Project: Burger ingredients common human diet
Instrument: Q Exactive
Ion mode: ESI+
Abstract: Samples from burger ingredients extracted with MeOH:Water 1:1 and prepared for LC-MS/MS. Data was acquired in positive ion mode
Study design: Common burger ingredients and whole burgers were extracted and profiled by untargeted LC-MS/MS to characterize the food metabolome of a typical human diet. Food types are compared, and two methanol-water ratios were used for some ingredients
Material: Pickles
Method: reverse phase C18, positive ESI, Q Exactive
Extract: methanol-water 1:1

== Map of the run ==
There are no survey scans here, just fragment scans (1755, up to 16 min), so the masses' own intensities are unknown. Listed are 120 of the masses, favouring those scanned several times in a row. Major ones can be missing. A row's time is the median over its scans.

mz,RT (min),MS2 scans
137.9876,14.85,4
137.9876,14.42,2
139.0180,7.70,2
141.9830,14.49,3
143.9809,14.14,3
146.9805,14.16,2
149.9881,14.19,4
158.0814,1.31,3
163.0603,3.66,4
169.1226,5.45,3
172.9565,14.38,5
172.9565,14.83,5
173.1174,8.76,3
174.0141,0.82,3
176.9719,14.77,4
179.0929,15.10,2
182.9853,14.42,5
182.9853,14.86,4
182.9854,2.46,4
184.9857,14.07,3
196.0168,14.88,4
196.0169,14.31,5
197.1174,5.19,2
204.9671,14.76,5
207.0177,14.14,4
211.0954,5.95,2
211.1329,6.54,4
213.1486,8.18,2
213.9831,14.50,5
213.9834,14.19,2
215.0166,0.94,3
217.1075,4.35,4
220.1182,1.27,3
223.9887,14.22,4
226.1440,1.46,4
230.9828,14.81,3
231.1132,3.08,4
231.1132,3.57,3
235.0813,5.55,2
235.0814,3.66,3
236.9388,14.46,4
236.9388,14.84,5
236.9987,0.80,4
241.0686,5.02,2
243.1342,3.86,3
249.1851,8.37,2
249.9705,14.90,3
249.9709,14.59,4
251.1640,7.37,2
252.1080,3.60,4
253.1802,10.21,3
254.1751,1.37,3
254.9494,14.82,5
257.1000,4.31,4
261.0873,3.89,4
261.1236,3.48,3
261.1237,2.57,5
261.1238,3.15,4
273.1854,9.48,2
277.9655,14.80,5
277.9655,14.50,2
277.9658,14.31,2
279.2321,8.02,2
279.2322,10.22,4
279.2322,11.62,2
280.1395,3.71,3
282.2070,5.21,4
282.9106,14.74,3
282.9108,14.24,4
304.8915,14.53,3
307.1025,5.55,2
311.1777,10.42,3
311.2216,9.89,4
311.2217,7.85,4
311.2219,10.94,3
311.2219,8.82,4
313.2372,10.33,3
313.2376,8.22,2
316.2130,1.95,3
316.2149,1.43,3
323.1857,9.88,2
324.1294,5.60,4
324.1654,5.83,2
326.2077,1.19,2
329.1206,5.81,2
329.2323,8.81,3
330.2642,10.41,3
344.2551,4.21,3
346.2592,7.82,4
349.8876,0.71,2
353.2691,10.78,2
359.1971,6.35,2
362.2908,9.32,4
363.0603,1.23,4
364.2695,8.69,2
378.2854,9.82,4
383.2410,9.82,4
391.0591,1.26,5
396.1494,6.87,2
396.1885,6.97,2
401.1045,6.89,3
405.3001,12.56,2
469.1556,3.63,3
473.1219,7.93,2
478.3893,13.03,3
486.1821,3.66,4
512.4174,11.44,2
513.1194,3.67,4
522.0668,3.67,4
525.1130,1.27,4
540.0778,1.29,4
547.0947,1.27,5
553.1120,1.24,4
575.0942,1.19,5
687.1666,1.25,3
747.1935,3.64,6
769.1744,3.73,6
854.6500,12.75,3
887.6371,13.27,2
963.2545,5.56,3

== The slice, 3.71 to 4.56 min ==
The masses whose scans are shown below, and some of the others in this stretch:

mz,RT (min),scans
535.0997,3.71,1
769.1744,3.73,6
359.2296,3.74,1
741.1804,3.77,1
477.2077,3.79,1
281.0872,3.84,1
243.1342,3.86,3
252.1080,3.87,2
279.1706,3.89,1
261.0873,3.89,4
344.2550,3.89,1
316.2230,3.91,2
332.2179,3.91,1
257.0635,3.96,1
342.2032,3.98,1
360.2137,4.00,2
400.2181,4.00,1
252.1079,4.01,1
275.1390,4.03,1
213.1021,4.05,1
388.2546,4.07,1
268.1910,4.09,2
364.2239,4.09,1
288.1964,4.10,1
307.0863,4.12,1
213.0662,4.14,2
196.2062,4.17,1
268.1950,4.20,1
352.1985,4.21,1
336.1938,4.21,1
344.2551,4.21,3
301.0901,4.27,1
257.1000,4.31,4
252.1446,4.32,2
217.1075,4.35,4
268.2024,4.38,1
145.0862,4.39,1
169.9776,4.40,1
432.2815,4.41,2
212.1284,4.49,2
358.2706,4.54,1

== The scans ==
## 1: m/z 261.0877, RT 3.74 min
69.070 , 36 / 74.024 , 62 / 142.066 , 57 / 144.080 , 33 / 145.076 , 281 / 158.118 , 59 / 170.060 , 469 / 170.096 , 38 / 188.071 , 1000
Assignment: Tentatively O=C(O)C1Cc2c([nH]c3ccccc23)C(C(=O)O)N1 (C13H12N2O4, [M+H]+). Estimated probability 0.53.
Ranked candidates for C13H12N2O4 [M+H]+: O=C(O)C1Cc2c([nH]c3ccccc23)C(C(=O)O)N1, p=53%; O=CC(=O)NC(Cc1c[nH]c2ccccc12)C(=O)O (in silico), p=3%; other, p=44%
Peak formulas, by exact mass: m/z 188.071 C11H10NO2+ (C2H3NO2 lost); m/z 170.060 C11H8NO+ (C2H5NO3 lost); m/z 145.076 C9H9N2+; m/z 142.066 C10H8N+; m/z 74.024 C2H4NO2+

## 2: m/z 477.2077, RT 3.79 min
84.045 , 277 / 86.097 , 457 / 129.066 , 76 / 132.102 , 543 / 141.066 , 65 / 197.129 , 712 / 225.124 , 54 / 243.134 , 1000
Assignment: Ranked ion formulas (unconfirmed): C20H33N2O11+, score 0.67. Under C20H33N2O11+: fragment formulas: 243.134 C11H19N2O4+, 225.124 C11H17N2O3+, 197.129 C10H17N2O2+, 141.066 C6H9N2O2+, 132.102 C6H14NO2+, 129.066 C5H9N2O2+, 86.097 C5H12N+, 84.045 C4H6NO+.

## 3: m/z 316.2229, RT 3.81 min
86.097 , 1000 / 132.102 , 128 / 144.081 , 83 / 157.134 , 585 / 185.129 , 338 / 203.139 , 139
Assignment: C15H30N3O4+; most likely C15H29N3O4 as [M+H]+. No structure assigned. Estimated probability 1.00.
Ranked candidates for C15H29N3O4 [M+H]+: Leu-Ala-Leu, CC(C)CC(N)C(=O)NC(C)C(=O)NC(CC(C)C)C(=O)O, p=13%; other, p=87%
Peak formulas, by exact mass: m/z 203.139 C9H19N2O3+; m/z 185.129 C9H17N2O2+; m/z 157.134 C8H17N2O+; m/z 144.081 C10H10N+; m/z 132.102 C6H14NO2+; m/z 86.097 C5H12N+

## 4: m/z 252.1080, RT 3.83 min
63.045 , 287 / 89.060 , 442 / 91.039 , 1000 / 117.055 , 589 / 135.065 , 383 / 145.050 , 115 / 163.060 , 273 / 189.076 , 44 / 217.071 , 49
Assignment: Ion formula C9H18NO7+; adduct and structure open. Estimated probability 1.00. Likely class: Carboxylic acids and derivatives.
Peak formulas, by exact mass: m/z 217.071 C9H13O6+ (H2O + NH3 lost); m/z 189.076 C8H13O5+ (CH5NO2 lost); m/z 163.060 C6H11O5+ (C3H7NO2 lost); m/z 145.050 C6H9O4+; m/z 135.065 C5H11O4+; m/z 117.055 C5H9O3+; m/z 91.039 C3H7O3+; m/z 89.060 C4H9O2+; m/z 63.045 C2H7O2+

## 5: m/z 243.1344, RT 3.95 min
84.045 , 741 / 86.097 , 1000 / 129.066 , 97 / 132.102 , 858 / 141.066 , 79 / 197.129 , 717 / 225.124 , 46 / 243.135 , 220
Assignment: C11H19N2O4+; most likely C11H18N2O4 as [M+H]+. No structure assigned. Estimated probability 0.83. Likely class: Carboxylic acids and derivatives.
Ranked candidates for C11H18N2O4 [M+H]+: 3-(5-butan-2-yl-3,6-dioxopiperazin-2-yl)propanoic acid, CCC(C)C1NC(=O)C(CCC(=O)O)NC1=O, p=5%; PyroglutamylIsoleucine, CCC(C)C(NC(=O)C1CCC(=O)N1)C(=O)O, p=5%; Pyroglutamylleucine, CC(C)CC(NC(=O)C1CCC(=O)N1)C(=O)O, p=5%; other, p=85%
Peak formulas, by exact mass: m/z 243.135 C11H19N2O4+ precursor; m/z 225.124 C11H17N2O3+ (H2O lost); m/z 197.129 C10H17N2O2+ (CH2O2 lost); m/z 141.066 C6H9N2O2+; m/z 132.102 C6H14NO2+; m/z 129.066 C5H9N2O2+; m/z 86.097 C5H12N+; m/z 84.045 C4H6NO+

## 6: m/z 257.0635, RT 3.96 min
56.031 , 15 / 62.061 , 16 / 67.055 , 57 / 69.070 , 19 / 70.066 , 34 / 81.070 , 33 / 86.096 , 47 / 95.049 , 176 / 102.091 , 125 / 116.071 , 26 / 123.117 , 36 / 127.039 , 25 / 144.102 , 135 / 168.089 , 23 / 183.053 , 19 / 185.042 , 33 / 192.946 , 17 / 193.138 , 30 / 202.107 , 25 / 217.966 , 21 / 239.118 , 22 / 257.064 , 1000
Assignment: Fragments with one fitting formula: 127.039 C6H7O3+, 95.049 C6H7O+, 70.066 C4H8N+, 69.070 C5H9+, 67.055 C5H7+.

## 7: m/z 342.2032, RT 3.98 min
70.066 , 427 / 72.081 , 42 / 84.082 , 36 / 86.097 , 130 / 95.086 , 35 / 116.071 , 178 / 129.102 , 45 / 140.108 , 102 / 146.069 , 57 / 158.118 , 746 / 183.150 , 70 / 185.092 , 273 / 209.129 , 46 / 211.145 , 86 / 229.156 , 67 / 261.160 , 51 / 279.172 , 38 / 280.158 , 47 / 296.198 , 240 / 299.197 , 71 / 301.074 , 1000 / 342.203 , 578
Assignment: Ion formula C16H28N3O5+; adduct and structure open. Estimated probability 0.95. Likely class: Carboxylic acids and derivatives.
Peak formulas, by exact mass: m/z 342.203 C16H28N3O5+ precursor; m/z 299.197 C15H27N2O4+ (HNCO lost); m/z 296.198 C15H26N3O3+ (CH2O2 lost); m/z 261.160 C15H21N2O2+; m/z 211.145 C11H19N2O2+; m/z 209.129 C11H17N2O2+; m/z 185.092 C8H13N2O3+; m/z 183.150 C10H19N2O+; m/z 158.118 C8H16NO2+; m/z 140.108 C8H14NO+; m/z 129.102 C6H13N2O+; m/z 116.071 C5H10NO2+; m/z 86.097 C5H12N+; m/z 72.081 C4H10N+; m/z 70.066 C4H8N+

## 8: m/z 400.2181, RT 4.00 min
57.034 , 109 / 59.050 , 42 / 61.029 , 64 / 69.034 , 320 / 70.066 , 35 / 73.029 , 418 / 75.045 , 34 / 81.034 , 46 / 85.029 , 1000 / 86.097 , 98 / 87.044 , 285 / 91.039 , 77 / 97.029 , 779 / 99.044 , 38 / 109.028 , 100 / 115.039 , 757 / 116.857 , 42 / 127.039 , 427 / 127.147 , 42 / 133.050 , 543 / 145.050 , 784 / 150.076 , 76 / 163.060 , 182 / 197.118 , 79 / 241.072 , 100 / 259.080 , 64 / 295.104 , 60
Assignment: C16H34NO10+; most likely C16H30O10 as [M+NH4]+. No structure assigned. Estimated probability 0.99. Likely class: Fatty Acyls.
Ranked candidates for C16H30O10 [M+NH4]+: CC(C)CCOC1OC(COC2OCC(O)C(O)C2O)C(O)C(O)C1O, p=10%; CCCCCOC1OC(COC2OCC(O)C(O)C2O)C(O)C(O)C1O (in silico), p=8%; other, p=82%
Peak formulas, by exact mass: m/z 197.118 C11H17O3+; m/z 163.060 C6H11O5+; m/z 150.076 C5H12NO4+; m/z 145.050 C6H9O4+; m/z 133.050 C5H9O4+; m/z 127.039 C6H7O3+; m/z 115.039 C5H7O3+; m/z 109.028 C6H5O2+; m/z 97.029 C5H5O2+; m/z 91.039 C3H7O3+; m/z 87.044 C4H7O2+; m/z 85.029 C4H5O2+; m/z 81.034 C5H5O+; m/z 73.029 C3H5O2+; m/z 69.034 C4H5O+; m/z 61.029 C2H5O2+; m/z 59.050 C3H7O+; m/z 57.034 C3H5O+

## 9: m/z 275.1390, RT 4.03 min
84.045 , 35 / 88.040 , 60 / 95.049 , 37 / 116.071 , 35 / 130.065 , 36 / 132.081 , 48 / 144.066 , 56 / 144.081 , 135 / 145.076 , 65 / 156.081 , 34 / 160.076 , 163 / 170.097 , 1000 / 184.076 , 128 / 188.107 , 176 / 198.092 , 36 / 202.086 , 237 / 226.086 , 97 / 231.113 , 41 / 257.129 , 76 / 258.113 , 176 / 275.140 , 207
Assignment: C15H19N2O3+; most likely C15H18N2O3 as [M+H]+. No structure assigned. Estimated probability 0.95.
Ranked candidates for C15H18N2O3 [M+H]+: COC(=O)C1Cc2c([nH]c3ccccc23)C(C(C)O)N1 (in silico), p=12%; other, p=88%
Peak formulas, by exact mass: m/z 275.140 C15H19N2O3+ precursor; m/z 258.113 C15H16NO3+ (NH3 lost); m/z 257.129 C15H17N2O2+ (H2O lost); m/z 231.113 C13H15N2O2+ (C2H4O lost); m/z 226.086 C14H12NO2+; m/z 202.086 C12H12NO2+ (C3H7NO lost); m/z 188.107 C12H14NO+ (C3H5NO2 lost); m/z 184.076 C12H10NO+ (C3H9NO2 lost); m/z 170.097 C12H12N+; m/z 160.076 C10H10NO+; m/z 145.076 C9H9N2+; m/z 144.081 C10H10N+; m/z 144.066 C6H10NO3+; m/z 132.081 C9H10N+; m/z 88.040 C3H6NO2+

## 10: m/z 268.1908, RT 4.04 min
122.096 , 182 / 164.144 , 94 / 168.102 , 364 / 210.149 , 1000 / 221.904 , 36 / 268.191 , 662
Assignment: Ion formula probably C15H26NO3+. Estimated probability 0.87.
Peak formulas, by exact mass: m/z 268.191 C15H26NO3+ precursor; m/z 210.149 C12H20NO2+ (C3H6O lost); m/z 168.102 C9H14NO2+; m/z 164.144 C11H18N+; m/z 122.096 C8H12N+

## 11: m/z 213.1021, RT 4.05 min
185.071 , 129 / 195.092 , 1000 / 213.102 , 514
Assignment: C13H13N2O+; most likely C13H12N2O as [M+H]+. No structure assigned. Estimated probability 0.98.
Ranked candidates for C13H12N2O [M+H]+: Cordysinin C, CC(O)c1nccc2c1[nH]c1ccccc12, p=14%; 2-(9H-beta-Carbolin-1-yl)ethanol, OCCc1nccc2c1[nH]c1ccccc12, p=6%; 1-(1H-perimidin-2-yl)ethanol, CC(O)C1=Nc2cccc3cccc(c23)N1, p=4%; 1-(9H-pyrido[3,4-b]indol-3-yl)ethanol, CC(O)c1cc2c(cn1)[nH]c1ccccc12, p=3%; other, p=73%
Peak formulas, by exact mass: m/z 213.102 C13H13N2O+ precursor; m/z 195.092 C13H11N2+ (H2O lost); m/z 185.071 C11H9N2O+ (C2H4 lost)

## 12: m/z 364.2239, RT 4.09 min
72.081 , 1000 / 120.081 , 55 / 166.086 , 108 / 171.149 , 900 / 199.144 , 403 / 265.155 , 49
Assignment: Likely Val-Val-Phe, CC(C)C(N)C(=O)NC(C(=O)NC(Cc1ccccc1)C(=O)O)C(C)C or a close isomer (C19H29N3O4, [M+H]+). Estimated probability 0.76. Likely class: Polypeptides.
Peak formulas, by exact mass: m/z 265.155 C14H21N2O3+ (C5H9NO lost); m/z 199.144 C10H19N2O2+; m/z 171.149 C9H19N2O+; m/z 166.086 C9H12NO2+; m/z 120.081 C8H10N+; m/z 72.081 C4H10N+

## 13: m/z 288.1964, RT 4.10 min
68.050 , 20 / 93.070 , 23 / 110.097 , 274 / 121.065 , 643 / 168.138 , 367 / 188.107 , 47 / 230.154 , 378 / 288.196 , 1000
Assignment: The ion is best explained as C18H26NO2+.
Peak formulas, by exact mass: m/z 288.196 C18H26NO2+ precursor; m/z 230.154 C15H20NO+ (C3H6O lost); m/z 188.107 C12H14NO+; m/z 168.138 C10H18NO+; m/z 121.065 C8H9O+; m/z 110.097 C7H12N+

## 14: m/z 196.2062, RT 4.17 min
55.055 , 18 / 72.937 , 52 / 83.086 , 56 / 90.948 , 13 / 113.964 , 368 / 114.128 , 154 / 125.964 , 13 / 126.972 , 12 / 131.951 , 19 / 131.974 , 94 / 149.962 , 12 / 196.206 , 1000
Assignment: Ion formula C13H26N+; adduct and structure open.

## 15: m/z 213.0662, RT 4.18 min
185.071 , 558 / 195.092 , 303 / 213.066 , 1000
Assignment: C12H9N2O2+; most likely C12H8N2O2 as [M+H]+. No structure assigned. Estimated probability 0.80.
Peak formulas, by exact mass: m/z 213.066 C12H9N2O2+ precursor; m/z 185.071 C11H9N2O+ (CO lost)

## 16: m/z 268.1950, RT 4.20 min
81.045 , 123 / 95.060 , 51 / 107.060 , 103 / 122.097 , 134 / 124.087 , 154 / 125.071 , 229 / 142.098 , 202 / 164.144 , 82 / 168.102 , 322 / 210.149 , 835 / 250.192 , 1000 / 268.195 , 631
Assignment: No annotation.

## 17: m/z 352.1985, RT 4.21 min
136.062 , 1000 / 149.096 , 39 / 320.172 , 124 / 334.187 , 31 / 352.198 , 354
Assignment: C16H26N5O4+; most likely C16H25N5O4 as [M+H]+. No structure assigned. Estimated probability 0.82.
Peak formulas, by exact mass: m/z 352.198 C16H26N5O4+ precursor; m/z 320.172 C15H22N5O3+ (CH4O lost); m/z 136.062 C5H6N5+

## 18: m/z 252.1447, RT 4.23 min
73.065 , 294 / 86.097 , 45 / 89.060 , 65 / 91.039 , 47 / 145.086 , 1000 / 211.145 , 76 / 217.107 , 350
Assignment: C10H22NO6+; most likely C10H18O6 as [M+NH4]+. No structure assigned. Estimated probability 0.99.
Ranked candidates for C10H18O6 [M+NH4]+: 4-(2-hydroxypropanoyloxy)butyl 2-hydroxypropanoate, CC(O)C(=O)OCCCCOC(=O)C(C)O, p=7%; 3-(2-hydroxypropanoyloxy)butan-2-yl 2-hydroxypropanoate, CC(O)C(=O)OC(C)C(C)OC(=O)C(C)O, p=4%; 2-(2-hydroxypropanoyloxy)butyl 2-hydroxypropanoate, CCC(COC(=O)C(C)O)OC(=O)C(C)O, p=3%; other, p=86%
Peak formulas, by exact mass: m/z 217.107 C10H17O5+ (H2O + NH3 lost); m/z 145.086 C7H13O3+; m/z 91.039 C3H7O3+; m/z 89.060 C4H9O2+; m/z 73.065 C4H9O+

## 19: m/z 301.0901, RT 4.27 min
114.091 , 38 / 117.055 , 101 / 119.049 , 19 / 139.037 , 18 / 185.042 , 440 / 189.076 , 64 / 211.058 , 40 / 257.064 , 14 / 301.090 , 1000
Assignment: Fragments with one fitting formula: 117.055 C5H9O3+, 114.091 C6H12NO+. Ranked ion formulas (unconfirmed): C11H18NaO8+, score 0.13; C17H17O3S+, score 0.11.

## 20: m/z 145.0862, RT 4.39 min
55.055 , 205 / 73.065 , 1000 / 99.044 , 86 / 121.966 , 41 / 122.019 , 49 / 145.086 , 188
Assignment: Ion formula C7H13O3+; adduct and structure open. Estimated probability 0.98.
Peak formulas, by exact mass: m/z 145.086 C7H13O3+ precursor; m/z 99.044 C5H7O2+ (C2H6O lost); m/z 73.065 C4H9O+ (C3H4O2 lost); m/z 55.055 C4H7+ (C3H6O3 lost)

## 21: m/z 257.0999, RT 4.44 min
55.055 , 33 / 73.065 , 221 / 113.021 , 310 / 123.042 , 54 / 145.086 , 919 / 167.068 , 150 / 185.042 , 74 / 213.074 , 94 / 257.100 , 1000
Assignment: This mass peaks at the same time as that of scan 18, and the two masses fit one molecule, C10H18O6, as [M+NH4]+ there and [M+Na]+ here. That would make the ion C10H18NaO6+.
Peak formulas, by exact mass: m/z 257.100 C10H18NaO6+ precursor; m/z 213.074 C8H14NaO5+ (C2H4O lost); m/z 185.042 C6H10NaO5+ (C4H8O lost); m/z 167.068 C7H12NaO3+ (C3H6O3 lost); m/z 145.086 C7H13O3+; m/z 123.042 C5H8NaO2+; m/z 113.021 C3H6NaO3+; m/z 73.065 C4H9O+

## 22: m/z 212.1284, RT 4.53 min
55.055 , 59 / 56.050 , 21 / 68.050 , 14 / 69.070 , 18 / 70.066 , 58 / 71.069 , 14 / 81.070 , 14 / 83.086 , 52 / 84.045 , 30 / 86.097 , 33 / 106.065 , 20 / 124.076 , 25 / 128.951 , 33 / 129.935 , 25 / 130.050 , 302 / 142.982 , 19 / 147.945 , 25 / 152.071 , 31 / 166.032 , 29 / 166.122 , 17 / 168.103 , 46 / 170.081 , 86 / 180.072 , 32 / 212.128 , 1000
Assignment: Ion formula C11H18NO3+; adduct and structure open. Estimated probability 0.94.
Peak formulas, by exact mass: m/z 212.128 C11H18NO3+ precursor; m/z 170.081 C8H12NO3+ (C3H6 lost); m/z 168.103 C9H14NO2+ (C2H4O lost); m/z 166.122 C10H16NO+ (CH2O2 lost); m/z 152.071 C8H10NO2+ (C3H8O lost); m/z 130.050 C5H8NO3+ (C6H10 lost); m/z 124.076 C7H10NO+ (C4H8O2 lost); m/z 106.065 C7H8N+; m/z 86.097 C5H12N+; m/z 84.045 C4H6NO+; m/z 83.086 C6H11+; m/z 81.070 C6H9+; m/z 70.066 C4H8N+; m/z 69.070 C5H9+; m/z 68.050 C4H6N+; m/z 56.050 C3H6N+; m/z 55.055 C4H7+

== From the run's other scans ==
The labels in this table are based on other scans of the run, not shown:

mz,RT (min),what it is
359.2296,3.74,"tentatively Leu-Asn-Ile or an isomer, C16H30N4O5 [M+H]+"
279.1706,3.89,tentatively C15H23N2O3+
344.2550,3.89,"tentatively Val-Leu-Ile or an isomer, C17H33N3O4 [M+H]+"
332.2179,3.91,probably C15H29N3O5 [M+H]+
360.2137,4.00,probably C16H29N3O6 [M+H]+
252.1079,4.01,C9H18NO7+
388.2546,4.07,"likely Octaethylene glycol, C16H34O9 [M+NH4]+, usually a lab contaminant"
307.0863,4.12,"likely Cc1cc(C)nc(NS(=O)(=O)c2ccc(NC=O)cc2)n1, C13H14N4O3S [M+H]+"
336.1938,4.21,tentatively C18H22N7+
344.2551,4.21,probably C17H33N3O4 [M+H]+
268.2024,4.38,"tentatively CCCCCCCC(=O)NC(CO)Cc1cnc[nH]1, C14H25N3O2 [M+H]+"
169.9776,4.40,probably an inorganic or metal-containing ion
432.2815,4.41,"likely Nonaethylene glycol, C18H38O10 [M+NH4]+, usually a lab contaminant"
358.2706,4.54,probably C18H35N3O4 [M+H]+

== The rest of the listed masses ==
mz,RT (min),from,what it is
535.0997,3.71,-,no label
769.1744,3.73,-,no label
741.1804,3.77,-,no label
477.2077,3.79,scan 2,no label
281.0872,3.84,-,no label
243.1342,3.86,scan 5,probably C11H18N2O4 [M+H]+
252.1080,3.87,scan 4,C9H18NO7+
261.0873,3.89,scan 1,"tentatively O=C(O)C1Cc2c([nH]c3ccccc23)C(C(=O)O)N1, C13H12N2O4 [M+H]+"
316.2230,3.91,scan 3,probably C15H29N3O4 [M+H]+
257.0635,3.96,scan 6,no label
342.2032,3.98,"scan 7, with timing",probably [M+H-H2O]+ of the molecule that gives 360.2137 (C16H29N3O6)
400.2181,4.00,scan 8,probably C16H30O10 [M+NH4]+
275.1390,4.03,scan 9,probably C15H18N2O3 [M+H]+
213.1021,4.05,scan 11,probably C13H12N2O [M+H]+
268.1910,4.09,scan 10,tentatively C15H26NO3+
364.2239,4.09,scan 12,"likely Val-Val-Phe or an isomer, C19H29N3O4 [M+H]+"
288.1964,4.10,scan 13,C18H26NO2+
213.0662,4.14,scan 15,probably C12H8N2O2 [M+H]+
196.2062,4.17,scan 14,probably C13H26N+
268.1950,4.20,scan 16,no label
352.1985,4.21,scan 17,probably C16H25N5O4 [M+H]+
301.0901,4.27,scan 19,no label
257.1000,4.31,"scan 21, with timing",probably [M+Na]+ of the molecule that gives 252.1446 (C10H18O6)
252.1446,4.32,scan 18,probably C10H18O6 [M+NH4]+
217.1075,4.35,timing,probably [M+H-H2O]+ of the molecule that gives 252.1446 (C10H18O6)
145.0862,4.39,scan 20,C7H13O3+
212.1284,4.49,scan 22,C11H18NO3+

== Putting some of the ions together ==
- At 4.00 min, 2 masses probably come from one molecule, C16H29N3O6: 360.2137 [M+H]+ and 342.2032 [M+H-H2O]+.
- At 4.32 min, 3 masses probably come from one molecule, C10H18O6: 252.1446 [M+NH4]+, 257.1000 [M+Na]+ and 217.1075 [M+H-H2O]+.